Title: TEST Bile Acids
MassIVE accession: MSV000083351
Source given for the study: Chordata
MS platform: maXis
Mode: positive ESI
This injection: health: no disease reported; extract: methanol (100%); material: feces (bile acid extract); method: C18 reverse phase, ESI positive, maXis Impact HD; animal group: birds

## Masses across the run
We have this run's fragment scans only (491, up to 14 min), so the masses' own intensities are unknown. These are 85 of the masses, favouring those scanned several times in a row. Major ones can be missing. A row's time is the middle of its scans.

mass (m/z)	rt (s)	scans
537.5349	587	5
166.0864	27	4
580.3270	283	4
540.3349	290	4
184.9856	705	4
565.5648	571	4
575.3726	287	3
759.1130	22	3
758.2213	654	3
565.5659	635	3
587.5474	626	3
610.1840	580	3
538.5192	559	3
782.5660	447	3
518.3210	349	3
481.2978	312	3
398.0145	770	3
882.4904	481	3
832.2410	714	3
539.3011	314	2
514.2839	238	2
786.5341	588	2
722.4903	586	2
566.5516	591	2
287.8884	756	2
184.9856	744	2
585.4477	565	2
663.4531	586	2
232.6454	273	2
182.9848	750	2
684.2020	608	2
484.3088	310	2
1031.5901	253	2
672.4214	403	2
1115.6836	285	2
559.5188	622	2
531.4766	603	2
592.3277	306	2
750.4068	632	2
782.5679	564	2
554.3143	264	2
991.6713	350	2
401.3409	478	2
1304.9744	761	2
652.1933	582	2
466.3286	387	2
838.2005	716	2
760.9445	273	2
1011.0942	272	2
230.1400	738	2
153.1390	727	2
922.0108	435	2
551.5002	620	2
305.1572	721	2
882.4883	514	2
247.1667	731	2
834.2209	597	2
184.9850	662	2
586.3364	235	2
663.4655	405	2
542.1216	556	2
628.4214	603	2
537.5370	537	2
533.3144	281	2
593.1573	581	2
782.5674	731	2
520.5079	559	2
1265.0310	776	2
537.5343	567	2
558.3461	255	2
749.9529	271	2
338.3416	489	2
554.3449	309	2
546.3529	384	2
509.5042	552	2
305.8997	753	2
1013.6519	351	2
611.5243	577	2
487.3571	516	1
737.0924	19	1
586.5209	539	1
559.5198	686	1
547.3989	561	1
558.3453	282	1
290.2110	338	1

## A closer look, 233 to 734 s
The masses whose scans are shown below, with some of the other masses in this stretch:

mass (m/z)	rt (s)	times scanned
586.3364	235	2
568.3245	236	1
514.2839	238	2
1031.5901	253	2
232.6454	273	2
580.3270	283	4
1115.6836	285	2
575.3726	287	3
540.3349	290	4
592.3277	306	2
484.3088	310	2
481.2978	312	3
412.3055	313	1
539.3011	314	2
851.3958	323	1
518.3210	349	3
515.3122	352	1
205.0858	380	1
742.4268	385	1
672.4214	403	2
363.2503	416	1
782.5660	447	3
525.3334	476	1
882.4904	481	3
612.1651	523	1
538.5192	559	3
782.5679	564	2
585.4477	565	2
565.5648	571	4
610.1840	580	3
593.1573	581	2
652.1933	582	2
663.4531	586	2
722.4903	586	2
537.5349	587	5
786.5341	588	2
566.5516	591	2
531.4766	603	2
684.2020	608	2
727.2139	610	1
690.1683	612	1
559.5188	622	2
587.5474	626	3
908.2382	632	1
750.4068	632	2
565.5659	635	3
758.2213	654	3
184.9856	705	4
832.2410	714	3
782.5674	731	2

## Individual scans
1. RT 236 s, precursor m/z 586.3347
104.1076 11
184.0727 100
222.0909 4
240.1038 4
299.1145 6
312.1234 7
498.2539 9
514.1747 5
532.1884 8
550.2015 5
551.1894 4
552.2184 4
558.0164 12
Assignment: Best ion formula, uncertain: C26H53NO11P+. This ion alone may not settle the call.

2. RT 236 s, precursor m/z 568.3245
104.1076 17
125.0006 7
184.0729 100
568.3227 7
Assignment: Assigned product ions: 184.0729 C5H15NO4P+, 125.0006 C2H6O4P+, 104.1076 C5H14NO+. Tentatively the lipid PC 18:1;O2 (C26H50NO10P, [M+H]+).

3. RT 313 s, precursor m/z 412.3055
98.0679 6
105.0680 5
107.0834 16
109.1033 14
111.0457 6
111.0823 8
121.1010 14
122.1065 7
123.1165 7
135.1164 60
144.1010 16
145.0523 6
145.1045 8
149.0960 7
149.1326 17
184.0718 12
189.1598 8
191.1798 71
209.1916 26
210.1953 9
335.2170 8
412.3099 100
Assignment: Small ions: 149.1326 C11H17+, 149.0960 C10H13O+, 135.1164 C10H15+, 123.1165 C9H15+, 121.1010 C9H13+. Formula: undetermined. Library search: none.

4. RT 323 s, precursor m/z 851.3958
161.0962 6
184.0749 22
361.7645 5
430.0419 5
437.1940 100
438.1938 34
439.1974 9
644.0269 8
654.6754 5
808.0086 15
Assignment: Best ion formula, uncertain: C48H60NaO12+.

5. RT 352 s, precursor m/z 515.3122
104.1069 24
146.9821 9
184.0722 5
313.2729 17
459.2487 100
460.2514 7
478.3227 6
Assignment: Precursor loses C4H8 to 459.2487. Small ions: 104.1069 C5H14NO+. Often a marker: 104.1069 (choline); isomers are possible. Ranked ion formulas (unconfirmed): C29H43N2O6+ 0.08. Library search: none.

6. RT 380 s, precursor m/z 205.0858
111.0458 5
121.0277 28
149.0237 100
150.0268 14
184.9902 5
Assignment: Precursor loses C4H8 to 149.0237. Best ion formula, uncertain: C12H13O3+. The call may need more than this one scan.
Candidates for C12H14O4 [M+H-H2O]+, with the chance of each: Monobutyl phthalate, CCCCOC(=O)c1ccccc1C(=O)O: 0.30; not listed: 0.70

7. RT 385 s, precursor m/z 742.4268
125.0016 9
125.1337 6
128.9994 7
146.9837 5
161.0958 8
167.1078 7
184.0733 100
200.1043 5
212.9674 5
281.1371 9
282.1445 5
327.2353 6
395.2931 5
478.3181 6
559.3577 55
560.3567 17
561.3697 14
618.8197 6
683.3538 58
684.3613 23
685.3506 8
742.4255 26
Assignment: Precursor loses C3H9N to 683.3538. Peaks explained: 683.3538 C33H57NaO11P+, 281.1371 C15H21O5+, 161.0958 C11H13O+, 146.9837 C4H4O4P+. Best ion formula, uncertain: C36H66NNaO11P+.

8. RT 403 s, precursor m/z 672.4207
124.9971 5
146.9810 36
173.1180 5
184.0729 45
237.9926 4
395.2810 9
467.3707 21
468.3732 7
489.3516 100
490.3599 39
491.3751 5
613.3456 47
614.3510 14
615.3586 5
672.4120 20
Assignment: Precursor loses C3H9N to 613.3456. Assigned ions: 613.3456 C30H55NaO9P+, 467.3707 C26H52NaO5+, 173.1180 C9H17O3+, 146.9810 C2H5NaO4P+. The ion is C33H64NNaO9P+.

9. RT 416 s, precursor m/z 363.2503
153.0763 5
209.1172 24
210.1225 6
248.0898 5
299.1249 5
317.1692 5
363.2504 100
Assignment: Best ion formula, uncertain: C20H36NaO4+.

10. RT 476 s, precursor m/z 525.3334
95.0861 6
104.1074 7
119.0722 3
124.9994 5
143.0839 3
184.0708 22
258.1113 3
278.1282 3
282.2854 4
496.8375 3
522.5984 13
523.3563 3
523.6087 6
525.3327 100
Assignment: Small ions: 104.1074 C5H14NO+, 95.0861 C7H11+. Often a marker: 104.1074 (choline); isomers are possible. Formula: undetermined. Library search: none.

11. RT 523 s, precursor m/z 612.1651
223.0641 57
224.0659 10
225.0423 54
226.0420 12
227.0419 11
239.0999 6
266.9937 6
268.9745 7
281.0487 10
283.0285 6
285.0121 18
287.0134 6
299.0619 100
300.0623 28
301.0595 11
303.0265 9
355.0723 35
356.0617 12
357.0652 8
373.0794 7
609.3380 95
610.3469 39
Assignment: Reads as siloxane background ion.

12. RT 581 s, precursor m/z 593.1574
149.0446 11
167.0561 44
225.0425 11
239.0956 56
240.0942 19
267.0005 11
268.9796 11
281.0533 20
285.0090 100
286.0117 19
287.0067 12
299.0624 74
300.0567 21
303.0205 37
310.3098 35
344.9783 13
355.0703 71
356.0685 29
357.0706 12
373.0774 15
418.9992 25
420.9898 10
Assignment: Small ions: 167.0561 C6H7N4O2+, 149.0446 C5H9O5+. Formula: undetermined. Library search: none.

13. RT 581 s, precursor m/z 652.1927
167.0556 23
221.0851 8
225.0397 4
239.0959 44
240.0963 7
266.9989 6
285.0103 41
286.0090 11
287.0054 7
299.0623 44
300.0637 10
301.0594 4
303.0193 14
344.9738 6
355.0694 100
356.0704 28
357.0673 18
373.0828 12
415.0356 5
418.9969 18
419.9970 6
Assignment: Reads as siloxane background ion.

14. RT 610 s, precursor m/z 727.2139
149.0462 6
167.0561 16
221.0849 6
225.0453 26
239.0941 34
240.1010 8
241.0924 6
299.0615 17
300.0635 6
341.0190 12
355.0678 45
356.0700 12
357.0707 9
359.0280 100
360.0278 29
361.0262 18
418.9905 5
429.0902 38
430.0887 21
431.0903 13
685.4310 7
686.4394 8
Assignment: Reads as siloxane background ion.

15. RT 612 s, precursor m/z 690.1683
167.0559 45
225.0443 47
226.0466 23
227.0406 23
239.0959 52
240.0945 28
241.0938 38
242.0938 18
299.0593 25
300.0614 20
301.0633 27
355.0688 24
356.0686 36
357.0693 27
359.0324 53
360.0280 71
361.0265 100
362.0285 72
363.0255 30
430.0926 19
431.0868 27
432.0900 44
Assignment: Small ions: 167.0559 C6H7N4O2+. Formula: undetermined. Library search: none.

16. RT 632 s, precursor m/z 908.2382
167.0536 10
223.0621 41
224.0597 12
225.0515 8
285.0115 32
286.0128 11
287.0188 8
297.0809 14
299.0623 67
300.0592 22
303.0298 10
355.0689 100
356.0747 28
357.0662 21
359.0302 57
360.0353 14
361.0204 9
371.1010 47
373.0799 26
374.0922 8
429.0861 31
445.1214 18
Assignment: Reads as siloxane background ion.

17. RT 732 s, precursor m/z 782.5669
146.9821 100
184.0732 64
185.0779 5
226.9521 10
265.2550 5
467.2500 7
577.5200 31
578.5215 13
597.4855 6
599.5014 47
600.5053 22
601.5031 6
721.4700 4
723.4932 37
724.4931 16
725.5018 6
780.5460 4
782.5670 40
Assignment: Likely formula C42H82NO8P ([M+Na]+, ion C42H82NNaO8P+). Likely class: Glycerophospholipids.

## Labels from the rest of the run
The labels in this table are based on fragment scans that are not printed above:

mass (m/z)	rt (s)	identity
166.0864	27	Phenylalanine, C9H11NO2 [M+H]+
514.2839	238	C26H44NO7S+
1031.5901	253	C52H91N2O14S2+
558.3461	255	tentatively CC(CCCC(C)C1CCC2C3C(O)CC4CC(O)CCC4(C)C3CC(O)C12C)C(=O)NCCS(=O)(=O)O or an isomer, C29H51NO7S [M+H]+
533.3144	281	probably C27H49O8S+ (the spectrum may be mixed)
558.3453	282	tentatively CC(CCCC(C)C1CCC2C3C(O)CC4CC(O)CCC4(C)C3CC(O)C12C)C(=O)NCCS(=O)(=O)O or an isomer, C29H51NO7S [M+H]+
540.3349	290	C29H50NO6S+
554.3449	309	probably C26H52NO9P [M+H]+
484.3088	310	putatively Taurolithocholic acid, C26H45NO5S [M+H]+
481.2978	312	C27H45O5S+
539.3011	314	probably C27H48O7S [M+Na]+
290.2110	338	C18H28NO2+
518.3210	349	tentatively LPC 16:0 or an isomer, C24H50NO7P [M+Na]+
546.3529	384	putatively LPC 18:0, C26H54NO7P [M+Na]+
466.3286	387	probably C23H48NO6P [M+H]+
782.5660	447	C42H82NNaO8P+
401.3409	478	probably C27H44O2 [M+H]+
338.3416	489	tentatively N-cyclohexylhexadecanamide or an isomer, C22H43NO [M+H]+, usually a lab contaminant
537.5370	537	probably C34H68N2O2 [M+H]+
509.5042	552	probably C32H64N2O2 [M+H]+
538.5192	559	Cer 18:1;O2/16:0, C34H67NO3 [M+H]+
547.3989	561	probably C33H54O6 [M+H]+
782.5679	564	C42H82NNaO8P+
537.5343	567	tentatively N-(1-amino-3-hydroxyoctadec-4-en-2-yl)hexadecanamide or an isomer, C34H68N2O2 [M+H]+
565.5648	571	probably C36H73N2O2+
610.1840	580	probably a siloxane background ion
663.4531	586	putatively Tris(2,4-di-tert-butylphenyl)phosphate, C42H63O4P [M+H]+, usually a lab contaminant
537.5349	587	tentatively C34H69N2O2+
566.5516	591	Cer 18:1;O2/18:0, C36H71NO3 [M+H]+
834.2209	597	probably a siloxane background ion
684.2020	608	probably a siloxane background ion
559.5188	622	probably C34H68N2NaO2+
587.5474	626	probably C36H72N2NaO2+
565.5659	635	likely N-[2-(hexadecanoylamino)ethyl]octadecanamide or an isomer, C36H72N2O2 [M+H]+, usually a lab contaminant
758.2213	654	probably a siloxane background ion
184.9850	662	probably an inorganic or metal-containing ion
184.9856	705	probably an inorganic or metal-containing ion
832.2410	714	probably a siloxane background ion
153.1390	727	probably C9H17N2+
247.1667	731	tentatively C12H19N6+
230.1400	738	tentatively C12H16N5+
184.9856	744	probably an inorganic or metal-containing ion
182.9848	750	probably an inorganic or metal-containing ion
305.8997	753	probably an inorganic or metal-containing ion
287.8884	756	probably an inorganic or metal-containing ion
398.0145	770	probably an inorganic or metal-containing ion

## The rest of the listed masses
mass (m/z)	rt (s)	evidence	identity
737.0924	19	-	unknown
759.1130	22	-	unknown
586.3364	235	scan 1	tentatively C26H53NO11P+
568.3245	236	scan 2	tentatively PC 18:1;O2, C26H50NO10P [M+H]+
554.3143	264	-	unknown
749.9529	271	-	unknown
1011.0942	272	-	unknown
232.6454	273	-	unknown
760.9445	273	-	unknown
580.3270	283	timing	probably [M+Na]+ of the molecule that gives 558.3453 (C29H51NO7S)
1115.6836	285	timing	probably [2M+H]+ of the molecule that gives 558.3453 (C29H51NO7S)
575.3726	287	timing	probably [M+NH4]+ of the molecule that gives 558.3453 (C29H51NO7S)
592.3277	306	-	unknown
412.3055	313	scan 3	unknown
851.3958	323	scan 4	tentatively C48H60NaO12+
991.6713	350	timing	probably [2M+H]+ of the molecule that gives 518.3210 (tentatively LPC 16:0 or an isomer)
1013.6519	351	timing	probably [2M+Na]+ of the molecule that gives 518.3210 (tentatively LPC 16:0 or an isomer)
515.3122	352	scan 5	unknown
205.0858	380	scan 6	tentatively C12H13O3+
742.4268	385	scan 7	tentatively C36H66NNaO11P+
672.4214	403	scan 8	probably C33H64NNaO9P+
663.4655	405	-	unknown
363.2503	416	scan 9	tentatively C20H36NaO4+
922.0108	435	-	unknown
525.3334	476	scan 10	unknown
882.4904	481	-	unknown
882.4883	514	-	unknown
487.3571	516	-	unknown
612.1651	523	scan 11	probably a siloxane background ion
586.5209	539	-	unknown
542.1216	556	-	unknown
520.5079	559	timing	probably [M+H-H2O]+ of the molecule that gives 538.5192 (Cer 18:1;O2/16:0)
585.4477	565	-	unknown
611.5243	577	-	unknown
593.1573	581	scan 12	unknown
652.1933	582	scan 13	probably a siloxane background ion
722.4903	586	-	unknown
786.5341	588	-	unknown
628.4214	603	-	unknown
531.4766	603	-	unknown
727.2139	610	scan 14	probably a siloxane background ion
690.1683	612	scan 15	unknown
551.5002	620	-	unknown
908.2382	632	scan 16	probably a siloxane background ion
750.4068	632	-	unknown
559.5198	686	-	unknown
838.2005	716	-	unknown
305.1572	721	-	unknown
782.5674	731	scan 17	probably C42H82NO8P [M+Na]+
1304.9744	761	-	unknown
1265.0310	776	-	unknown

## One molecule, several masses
- At 282 s, 4 masses probably come from one molecule, tentatively CC(CCCC(C)C1CCC2C3C(O)CC4CC(O)CCC4(C)C3CC(O)C12C)C(=O)NCCS(=O)(=O)O or an isomer (C29H51NO7S): 558.3453 [M+H]+, 580.3270 [M+Na]+, 575.3726 [M+NH4]+ and 1115.6836 [2M+H]+.
- At 349 s, 3 masses probably come from one molecule, tentatively LPC 16:0 or an isomer (C24H50NO7P): 518.3210 [M+Na]+, 991.6713 [2M+H]+ and 1013.6519 [2M+Na]+.
- At 559 s, 2 masses probably come from one molecule, Cer 18:1;O2/16:0 (C34H67NO3): 538.5192 [M+H]+ and 520.5079 [M+H-H2O]+.